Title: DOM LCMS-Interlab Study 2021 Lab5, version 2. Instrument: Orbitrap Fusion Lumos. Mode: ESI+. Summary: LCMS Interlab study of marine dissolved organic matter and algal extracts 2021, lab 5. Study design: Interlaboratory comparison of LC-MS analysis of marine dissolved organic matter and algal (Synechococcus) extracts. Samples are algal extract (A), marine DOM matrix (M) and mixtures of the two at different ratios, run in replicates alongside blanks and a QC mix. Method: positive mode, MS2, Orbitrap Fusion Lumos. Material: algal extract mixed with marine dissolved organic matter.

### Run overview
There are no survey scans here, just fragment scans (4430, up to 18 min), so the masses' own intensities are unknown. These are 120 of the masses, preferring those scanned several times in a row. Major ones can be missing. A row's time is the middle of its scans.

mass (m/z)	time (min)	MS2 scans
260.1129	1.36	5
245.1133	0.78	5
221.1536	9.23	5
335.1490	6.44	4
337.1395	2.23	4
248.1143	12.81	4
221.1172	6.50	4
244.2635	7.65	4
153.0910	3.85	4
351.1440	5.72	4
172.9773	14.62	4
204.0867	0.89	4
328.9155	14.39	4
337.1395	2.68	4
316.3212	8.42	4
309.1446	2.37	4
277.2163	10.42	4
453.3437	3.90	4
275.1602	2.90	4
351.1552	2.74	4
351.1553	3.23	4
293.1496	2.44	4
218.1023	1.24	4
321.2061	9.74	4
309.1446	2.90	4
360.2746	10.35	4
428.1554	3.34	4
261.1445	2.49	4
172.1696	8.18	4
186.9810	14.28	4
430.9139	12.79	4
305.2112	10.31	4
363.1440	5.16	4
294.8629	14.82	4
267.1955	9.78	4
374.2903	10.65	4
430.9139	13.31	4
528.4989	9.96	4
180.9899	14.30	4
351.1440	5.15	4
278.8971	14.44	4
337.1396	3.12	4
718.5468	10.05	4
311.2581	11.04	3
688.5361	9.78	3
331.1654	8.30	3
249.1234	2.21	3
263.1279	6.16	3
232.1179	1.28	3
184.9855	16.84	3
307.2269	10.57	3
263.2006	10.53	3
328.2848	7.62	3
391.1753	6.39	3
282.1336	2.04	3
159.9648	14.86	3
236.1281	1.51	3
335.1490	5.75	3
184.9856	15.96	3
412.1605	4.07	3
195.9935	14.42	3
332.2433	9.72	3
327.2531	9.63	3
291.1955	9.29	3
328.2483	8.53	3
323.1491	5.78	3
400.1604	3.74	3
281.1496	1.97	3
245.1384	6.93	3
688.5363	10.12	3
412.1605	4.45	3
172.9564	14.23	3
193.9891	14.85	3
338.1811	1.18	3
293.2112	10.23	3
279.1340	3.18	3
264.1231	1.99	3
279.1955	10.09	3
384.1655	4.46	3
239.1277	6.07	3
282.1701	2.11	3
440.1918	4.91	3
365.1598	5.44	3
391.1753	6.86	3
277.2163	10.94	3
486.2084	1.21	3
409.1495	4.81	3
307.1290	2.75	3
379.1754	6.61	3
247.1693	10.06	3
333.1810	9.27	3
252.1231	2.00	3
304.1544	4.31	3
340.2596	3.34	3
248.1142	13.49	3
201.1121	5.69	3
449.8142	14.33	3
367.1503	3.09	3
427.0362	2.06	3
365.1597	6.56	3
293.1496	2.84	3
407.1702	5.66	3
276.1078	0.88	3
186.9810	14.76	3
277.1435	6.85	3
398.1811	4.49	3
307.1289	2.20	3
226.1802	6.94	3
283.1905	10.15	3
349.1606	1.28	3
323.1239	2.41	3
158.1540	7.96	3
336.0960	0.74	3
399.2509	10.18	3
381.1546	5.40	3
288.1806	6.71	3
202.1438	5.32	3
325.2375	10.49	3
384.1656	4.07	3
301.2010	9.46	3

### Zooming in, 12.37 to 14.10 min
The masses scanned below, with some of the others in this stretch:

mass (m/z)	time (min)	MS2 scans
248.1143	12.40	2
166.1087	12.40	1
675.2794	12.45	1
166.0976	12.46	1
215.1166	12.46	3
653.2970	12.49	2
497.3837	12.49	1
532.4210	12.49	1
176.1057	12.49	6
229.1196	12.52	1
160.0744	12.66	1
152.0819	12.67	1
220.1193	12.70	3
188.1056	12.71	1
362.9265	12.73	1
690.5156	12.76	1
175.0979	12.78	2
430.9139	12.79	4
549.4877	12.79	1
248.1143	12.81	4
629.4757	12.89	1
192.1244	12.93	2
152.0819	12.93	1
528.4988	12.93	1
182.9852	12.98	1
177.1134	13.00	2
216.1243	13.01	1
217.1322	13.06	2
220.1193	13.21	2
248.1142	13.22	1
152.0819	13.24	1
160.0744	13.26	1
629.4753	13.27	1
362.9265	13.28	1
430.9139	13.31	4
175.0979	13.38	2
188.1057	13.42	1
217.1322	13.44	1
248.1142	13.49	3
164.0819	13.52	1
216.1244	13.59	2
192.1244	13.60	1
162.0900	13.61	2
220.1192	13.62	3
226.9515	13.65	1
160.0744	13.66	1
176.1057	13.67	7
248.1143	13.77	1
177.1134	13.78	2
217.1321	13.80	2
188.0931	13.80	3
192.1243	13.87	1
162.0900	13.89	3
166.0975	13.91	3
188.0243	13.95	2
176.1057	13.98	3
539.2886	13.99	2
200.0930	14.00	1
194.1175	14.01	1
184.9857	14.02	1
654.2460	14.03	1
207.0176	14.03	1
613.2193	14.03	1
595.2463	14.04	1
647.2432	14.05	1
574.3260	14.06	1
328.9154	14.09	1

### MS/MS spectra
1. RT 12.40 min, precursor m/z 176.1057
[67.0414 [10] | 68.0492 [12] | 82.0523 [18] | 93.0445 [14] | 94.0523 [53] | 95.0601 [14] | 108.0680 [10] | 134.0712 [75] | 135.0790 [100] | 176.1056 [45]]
Small ions: 134.0712 C7H8N3+, 68.0492 C4H6N+. Formula: undetermined. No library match.

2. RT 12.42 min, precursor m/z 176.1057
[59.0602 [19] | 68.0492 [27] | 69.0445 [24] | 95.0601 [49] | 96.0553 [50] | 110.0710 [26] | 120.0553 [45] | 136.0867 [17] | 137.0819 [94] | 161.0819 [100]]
Small ions: 161.0819 C8H9N4+, 137.0819 C6H9N4+, 136.0867 C7H10N3+, 120.0553 C6H6N3+, 110.0710 C5H8N3+, 68.0492 C4H6N+. Formula: undetermined. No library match.

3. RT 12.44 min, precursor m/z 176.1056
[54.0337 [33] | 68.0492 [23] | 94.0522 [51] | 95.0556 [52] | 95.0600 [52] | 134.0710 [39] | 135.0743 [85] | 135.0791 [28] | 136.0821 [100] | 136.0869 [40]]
Small ions: 136.0869 C7H10N3+, 134.0710 C7H8N3+, 68.0492 C4H6N+, 54.0337 C3H4N+. Formula: undetermined. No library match.

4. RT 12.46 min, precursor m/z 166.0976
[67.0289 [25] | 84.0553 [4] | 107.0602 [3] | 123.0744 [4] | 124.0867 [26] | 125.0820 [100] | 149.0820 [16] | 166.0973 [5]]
Ion formula probably C8H12N3O+. This spectrum alone may not be enough to confirm it. Much of the strong signal is not assigned to this ion.

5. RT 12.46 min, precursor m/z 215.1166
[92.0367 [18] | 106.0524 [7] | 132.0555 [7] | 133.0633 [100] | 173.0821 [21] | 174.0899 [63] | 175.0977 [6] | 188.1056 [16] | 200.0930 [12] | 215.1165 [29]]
Mass differences fit HCN to 188.1056. Small ions: 173.0821 C9H9N4+. Formula: undetermined. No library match.

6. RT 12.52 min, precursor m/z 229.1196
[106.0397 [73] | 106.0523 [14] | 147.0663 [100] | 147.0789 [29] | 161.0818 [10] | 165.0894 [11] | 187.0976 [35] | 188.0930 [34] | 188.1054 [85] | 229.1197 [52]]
Ion formula probably C11H13N6+. Confidence 0.57.
Peak assignments:
- 106.0397 C5H4N3+ (C6H9N3 lost)
- 106.0523 C6H6N2+•
- 147.0663 C7H7N4+ (C4H6N2 lost)
- 147.0789 C8H9N3+•
- 161.0818 C8H9N4+ (C3H4N2 lost)
- 187.0976 C10H11N4+ (CH2N2 lost)
- 188.0930 C9H10N5+ (C2H3N lost)
- 188.1054 C10H12N4+•
- 229.1197 precursor

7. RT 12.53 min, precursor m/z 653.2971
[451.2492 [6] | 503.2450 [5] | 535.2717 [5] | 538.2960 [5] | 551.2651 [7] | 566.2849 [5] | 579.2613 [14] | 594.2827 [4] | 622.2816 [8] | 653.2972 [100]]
Ion formula probably C37H41N4O7+.

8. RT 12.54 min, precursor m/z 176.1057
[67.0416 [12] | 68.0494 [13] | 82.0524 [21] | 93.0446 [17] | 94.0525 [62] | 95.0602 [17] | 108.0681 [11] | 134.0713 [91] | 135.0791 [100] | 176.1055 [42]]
Small ions: 134.0713 C7H8N3+, 68.0494 C4H6N+. Formula: undetermined. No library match.

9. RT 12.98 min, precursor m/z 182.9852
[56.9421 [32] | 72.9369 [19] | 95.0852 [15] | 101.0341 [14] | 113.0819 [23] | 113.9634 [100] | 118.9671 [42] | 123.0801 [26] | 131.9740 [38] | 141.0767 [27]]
Formula: undetermined. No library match.

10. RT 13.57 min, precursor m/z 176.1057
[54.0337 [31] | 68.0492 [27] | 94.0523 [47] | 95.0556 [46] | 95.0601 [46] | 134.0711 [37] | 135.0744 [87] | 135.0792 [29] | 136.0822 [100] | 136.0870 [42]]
Small ions: 136.0870 C7H10N3+, 134.0711 C7H8N3+, 68.0492 C4H6N+, 54.0337 C3H4N+. Formula: undetermined. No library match.

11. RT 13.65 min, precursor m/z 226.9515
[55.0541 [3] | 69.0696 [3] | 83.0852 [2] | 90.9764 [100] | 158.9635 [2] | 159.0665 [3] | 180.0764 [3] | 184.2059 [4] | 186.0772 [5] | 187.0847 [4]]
Reads as salt cluster ion. Confidence 0.97.

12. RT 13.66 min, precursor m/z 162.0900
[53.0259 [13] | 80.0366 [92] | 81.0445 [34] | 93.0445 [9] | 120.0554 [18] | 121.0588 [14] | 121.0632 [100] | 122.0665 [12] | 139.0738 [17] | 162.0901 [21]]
Small ions: 120.0554 C6H6N3+, 93.0445 C5H5N2+. Formula: undetermined. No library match.

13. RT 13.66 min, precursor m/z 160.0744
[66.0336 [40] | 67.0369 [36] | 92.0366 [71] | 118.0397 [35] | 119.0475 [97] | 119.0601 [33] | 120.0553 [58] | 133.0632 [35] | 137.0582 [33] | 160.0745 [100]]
Mass differences fit HCN to 133.0632. Small ions: 120.0553 C6H6N3+, 119.0601 C7H7N2+, 118.0397 C6H4N3+, 66.0336 C4H4N+. Formula: undetermined. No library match.

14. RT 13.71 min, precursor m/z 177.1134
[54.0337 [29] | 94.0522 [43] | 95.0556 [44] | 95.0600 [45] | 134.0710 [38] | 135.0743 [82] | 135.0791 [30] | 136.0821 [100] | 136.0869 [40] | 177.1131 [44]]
Ion formula probably C9H13N4+. Confidence 0.82.
Peak assignments:
- 54.0337 C3H4N+ (C6H9N3 lost)
- 94.0522 C5H6N2+•
- 95.0600 C5H7N2+ (C4H6N2 lost)
- 134.0710 C7H8N3+ (C2H5N lost)
- 135.0791 C7H9N3+•
- 136.0869 C7H10N3+ (C2H3N lost)
- 177.1131 precursor

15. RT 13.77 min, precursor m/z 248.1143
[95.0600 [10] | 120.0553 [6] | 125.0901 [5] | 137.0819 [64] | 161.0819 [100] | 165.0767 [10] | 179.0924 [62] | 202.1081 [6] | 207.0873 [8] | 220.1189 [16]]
Ion formula probably C11H14N5O2+. Confidence 0.61.
Peak assignments:
- 95.0600 C5H7N2+ (C6H7N3O2 lost)
- 120.0553 C6H6N3+ (C5H8N2O2 lost)
- 137.0819 C6H9N4+ (C5H5NO2 lost)
- 161.0819 C8H9N4+ (C3H5NO2 lost)
- 165.0767 C7H9N4O+ (C4H5NO lost)
- 179.0924 C8H11N4O+ (C3H3NO lost)
- 202.1081 C10H12N5+ (CH2O2 lost)
- 207.0873 C9H11N4O2+ (C2H3N lost)
- 220.1189 C10H14N5O+ (CO lost)

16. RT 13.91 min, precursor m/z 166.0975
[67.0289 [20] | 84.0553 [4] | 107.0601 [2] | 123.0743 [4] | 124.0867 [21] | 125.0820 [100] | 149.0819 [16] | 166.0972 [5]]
Ion formula probably C8H12N3O+. This spectrum alone may not be enough to confirm it. Much of the strong signal is not assigned to this ion.

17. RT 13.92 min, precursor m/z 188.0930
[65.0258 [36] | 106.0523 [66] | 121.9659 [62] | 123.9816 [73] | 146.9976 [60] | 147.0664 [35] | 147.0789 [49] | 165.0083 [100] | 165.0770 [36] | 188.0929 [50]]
The ion is C9H10N5+. A better scan would help confirm this. Much of the strong signal is not assigned to this ion.

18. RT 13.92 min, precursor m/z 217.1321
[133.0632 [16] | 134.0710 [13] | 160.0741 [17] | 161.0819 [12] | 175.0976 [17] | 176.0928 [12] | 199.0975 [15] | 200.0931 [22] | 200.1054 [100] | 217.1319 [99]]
Mass differences fit NH3 to 200.1054. Small ions: 161.0819 C8H9N4+. Formula: undetermined. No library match.

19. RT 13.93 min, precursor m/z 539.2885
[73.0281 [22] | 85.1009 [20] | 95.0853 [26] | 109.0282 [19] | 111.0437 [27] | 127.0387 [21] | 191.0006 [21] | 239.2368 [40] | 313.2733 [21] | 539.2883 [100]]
Ion formula probably C25H47O10S+. Confidence 0.51.
Peak assignments:
- 73.0281 C3H5O2+
- 85.1009 C6H13+
- 95.0853 C7H11+
- 109.0282 C6H5O2+
- 111.0437 C6H7O2+
- 127.0387 C6H7O3+
- 191.0006 C6H7O5S+
- 239.2368 C16H31O+
- 313.2733 C19H37O3+
- 539.2883 precursor

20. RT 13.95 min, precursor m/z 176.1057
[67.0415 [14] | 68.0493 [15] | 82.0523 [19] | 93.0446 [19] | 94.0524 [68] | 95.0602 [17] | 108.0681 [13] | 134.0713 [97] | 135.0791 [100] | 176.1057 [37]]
Small ions: 134.0713 C7H8N3+, 68.0493 C4H6N+. Formula: undetermined. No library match.

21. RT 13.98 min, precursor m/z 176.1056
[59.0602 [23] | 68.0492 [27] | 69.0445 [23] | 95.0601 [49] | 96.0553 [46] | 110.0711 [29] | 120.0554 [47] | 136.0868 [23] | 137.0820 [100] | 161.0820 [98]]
Small ions: 161.0820 C8H9N4+, 137.0820 C6H9N4+, 136.0868 C7H10N3+, 120.0554 C6H6N3+, 110.0711 C5H8N3+, 68.0492 C4H6N+. Formula: undetermined. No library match.

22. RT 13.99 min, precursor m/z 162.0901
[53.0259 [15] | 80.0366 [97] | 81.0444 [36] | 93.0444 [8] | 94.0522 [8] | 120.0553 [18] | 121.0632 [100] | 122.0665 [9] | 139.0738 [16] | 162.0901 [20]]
Small ions: 120.0553 C6H6N3+, 93.0444 C5H5N2+. Formula: undetermined. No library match.

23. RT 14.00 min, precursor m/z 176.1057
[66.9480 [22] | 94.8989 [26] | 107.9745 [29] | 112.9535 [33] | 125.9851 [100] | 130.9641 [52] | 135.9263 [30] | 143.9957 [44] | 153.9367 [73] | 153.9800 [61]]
Formula: undetermined. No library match.

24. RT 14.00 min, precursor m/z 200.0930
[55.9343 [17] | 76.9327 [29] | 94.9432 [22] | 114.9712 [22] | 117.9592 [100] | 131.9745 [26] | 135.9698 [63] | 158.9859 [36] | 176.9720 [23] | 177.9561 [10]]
The ion is C10H10N5+. A better scan would help confirm this. Much of the strong signal is not assigned to this ion.

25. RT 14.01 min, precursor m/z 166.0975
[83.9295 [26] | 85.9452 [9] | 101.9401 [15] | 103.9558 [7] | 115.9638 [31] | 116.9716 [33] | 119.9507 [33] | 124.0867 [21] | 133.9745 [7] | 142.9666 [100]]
Ion formula probably C8H12N3O+. Much of the strong signal is not assigned to this ion.

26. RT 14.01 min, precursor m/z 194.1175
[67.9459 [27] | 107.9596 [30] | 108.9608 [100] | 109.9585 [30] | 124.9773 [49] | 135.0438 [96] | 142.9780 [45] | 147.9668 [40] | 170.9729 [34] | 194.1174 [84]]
Ion formula probably C11H16NO2+. Much of the strong signal is not assigned to this ion.

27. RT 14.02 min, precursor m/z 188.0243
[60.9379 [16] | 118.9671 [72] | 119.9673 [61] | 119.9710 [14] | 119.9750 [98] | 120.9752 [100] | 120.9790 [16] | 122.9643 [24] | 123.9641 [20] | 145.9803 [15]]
Reads as inorganic or metal-containing ion. Confidence 0.80.

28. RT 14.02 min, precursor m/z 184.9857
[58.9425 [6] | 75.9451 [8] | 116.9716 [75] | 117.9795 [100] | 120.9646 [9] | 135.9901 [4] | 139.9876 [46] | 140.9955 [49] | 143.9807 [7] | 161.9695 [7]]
Reads as inorganic or metal-containing ion. Confidence 0.80.

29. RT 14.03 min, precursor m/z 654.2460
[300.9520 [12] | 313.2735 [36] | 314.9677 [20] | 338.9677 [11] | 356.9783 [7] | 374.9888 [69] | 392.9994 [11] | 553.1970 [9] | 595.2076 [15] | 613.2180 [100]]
Formula: undetermined. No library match.

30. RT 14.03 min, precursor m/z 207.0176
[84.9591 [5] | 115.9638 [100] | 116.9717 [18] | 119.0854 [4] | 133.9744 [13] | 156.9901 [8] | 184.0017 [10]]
Reads as inorganic or metal-containing ion. Confidence 0.80.

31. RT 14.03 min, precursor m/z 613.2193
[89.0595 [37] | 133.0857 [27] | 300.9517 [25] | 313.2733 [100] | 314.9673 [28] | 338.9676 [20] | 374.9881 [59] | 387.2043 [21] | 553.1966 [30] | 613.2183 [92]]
Mass differences fit C2H4O2 to 553.1966. Small ions: 133.0857 C6H13O3+, 89.0595 C4H9O2+. Formula: undetermined. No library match.

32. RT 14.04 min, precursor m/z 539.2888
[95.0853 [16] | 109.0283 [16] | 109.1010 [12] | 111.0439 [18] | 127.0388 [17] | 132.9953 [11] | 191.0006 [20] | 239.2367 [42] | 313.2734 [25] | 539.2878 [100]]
Ion formula probably C25H47O10S+. Confidence 0.51.
Peak assignments:
- 95.0853 C7H11+
- 109.0283 C6H5O2+
- 109.1010 C8H13+
- 111.0439 C6H7O2+
- 127.0388 C6H7O3+
- 132.9953 C4H5O3S+
- 191.0006 C6H7O5S+
- 239.2367 C16H31O+
- 313.2734 C19H37O3+
- 539.2878 precursor

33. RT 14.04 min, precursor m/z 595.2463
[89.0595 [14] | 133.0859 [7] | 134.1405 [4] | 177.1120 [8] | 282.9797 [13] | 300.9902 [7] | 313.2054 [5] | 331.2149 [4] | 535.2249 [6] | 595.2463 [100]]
Mass differences fit C2H4O2 to 535.2249. Small ions: 133.0859 C6H13O3+, 89.0595 C4H9O2+. Formula: undetermined. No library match.

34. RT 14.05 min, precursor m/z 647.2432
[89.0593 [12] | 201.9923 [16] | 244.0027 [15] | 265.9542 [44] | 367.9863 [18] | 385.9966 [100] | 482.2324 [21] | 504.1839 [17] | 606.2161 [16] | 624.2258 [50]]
Small ions: 89.0593 C4H9O2+. Formula: undetermined. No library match.

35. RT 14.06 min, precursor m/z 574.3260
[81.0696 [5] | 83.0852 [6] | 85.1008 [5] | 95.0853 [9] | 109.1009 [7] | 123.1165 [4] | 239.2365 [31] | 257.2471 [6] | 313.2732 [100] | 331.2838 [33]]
A weak lead: SQMG 16:0, C25H48O11S, [M+NH4]+. Confidence 0.59.
Peak assignments:
- 81.0696 C6H9+
- 83.0852 C6H11+
- 85.1008 C6H13+
- 95.0853 C7H11+
- 109.1009 C8H13+
- 123.1165 C9H15+
- 239.2365 C16H31O+
- 257.2471 C16H33O2+
- 313.2732 C19H37O3+
- 331.2838 C19H39O4+

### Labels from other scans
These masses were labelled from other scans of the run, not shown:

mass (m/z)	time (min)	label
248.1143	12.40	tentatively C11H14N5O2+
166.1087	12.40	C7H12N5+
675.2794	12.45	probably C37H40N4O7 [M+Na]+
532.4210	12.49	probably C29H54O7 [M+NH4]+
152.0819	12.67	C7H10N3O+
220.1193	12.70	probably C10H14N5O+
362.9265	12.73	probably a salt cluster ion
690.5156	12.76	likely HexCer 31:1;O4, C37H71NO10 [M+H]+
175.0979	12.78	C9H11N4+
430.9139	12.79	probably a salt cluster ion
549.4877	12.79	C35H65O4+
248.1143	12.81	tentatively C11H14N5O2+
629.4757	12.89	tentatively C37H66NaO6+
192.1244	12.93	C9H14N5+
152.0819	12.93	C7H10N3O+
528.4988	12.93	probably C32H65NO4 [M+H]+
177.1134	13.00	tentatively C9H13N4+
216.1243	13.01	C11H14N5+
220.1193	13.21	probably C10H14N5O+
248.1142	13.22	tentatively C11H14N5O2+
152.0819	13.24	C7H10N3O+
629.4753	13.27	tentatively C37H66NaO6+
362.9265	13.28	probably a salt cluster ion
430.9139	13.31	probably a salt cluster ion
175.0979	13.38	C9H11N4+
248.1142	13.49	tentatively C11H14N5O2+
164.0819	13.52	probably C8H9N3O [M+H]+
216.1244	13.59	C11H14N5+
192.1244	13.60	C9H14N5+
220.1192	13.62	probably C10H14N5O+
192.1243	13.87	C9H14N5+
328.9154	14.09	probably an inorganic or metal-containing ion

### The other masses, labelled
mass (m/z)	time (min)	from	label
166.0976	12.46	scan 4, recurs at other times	tentatively C8H12N3O+ (the spectrum may be mixed) (perhaps background, or a peak's tail)
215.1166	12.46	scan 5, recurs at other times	not assigned (perhaps background, or a peak's tail)
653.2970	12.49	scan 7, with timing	probably [M+H]+ of the molecule that gives 675.2794 (C37H40N4O7)
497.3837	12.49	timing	probably [M+H-H2O]+ of the molecule that gives 532.4210 (C29H54O7)
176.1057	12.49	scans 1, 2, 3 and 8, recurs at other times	not assigned (perhaps background, or a peak's tail)
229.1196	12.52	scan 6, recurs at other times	tentatively C11H13N6+ (perhaps background, or a peak's tail)
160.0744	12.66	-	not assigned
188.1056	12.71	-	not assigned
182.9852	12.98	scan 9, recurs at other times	not assigned (perhaps background, or a peak's tail)
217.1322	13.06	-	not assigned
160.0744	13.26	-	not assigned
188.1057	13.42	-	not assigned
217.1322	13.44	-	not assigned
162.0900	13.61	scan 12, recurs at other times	not assigned (perhaps background, or a peak's tail)
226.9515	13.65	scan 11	probably a salt cluster ion
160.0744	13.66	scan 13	not assigned
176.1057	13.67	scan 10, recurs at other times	not assigned (perhaps background, or a peak's tail)
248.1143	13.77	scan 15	tentatively C11H14N5O2+
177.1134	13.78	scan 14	tentatively C9H13N4+
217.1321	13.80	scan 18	not assigned
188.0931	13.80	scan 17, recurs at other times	probably C9H10N5+ (the spectrum may be mixed) (perhaps background, or a peak's tail)
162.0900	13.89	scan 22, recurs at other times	not assigned (perhaps background, or a peak's tail)
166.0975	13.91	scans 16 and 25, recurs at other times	tentatively C8H12N3O+ (the spectrum may be mixed) (perhaps background, or a peak's tail)
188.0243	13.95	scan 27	probably an inorganic or metal-containing ion
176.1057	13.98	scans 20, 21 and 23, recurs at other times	not assigned (perhaps background, or a peak's tail)
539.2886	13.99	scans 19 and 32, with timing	probably [M+H-H2O]+ of the molecule that gives 574.3260 (tentatively SQMG 16:0)
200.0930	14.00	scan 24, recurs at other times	probably C10H10N5+ (the spectrum may be mixed) (perhaps background, or a peak's tail)
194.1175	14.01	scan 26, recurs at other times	tentatively C11H16NO2+ (the spectrum may be mixed) (perhaps background, or a peak's tail)
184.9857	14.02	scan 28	probably an inorganic or metal-containing ion
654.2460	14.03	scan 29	not assigned
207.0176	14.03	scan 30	probably an inorganic or metal-containing ion
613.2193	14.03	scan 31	not assigned
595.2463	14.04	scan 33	not assigned
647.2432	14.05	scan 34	not assigned
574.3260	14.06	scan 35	tentatively SQMG 16:0, C25H48O11S [M+NH4]+

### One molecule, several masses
- At 12.45 min, 2 masses probably come from one molecule, C37H40N4O7: 675.2794 [M+Na]+ and 653.2970 [M+H]+.
- At 12.49 min, 2 masses probably come from one molecule, C29H54O7: 532.4210 [M+NH4]+ and 497.3837 [M+H-H2O]+.
- At 14.06 min, 2 masses probably come from one molecule, tentatively SQMG 16:0 (C25H48O11S): 574.3260 [M+NH4]+ and 539.2886 [M+H-H2O]+.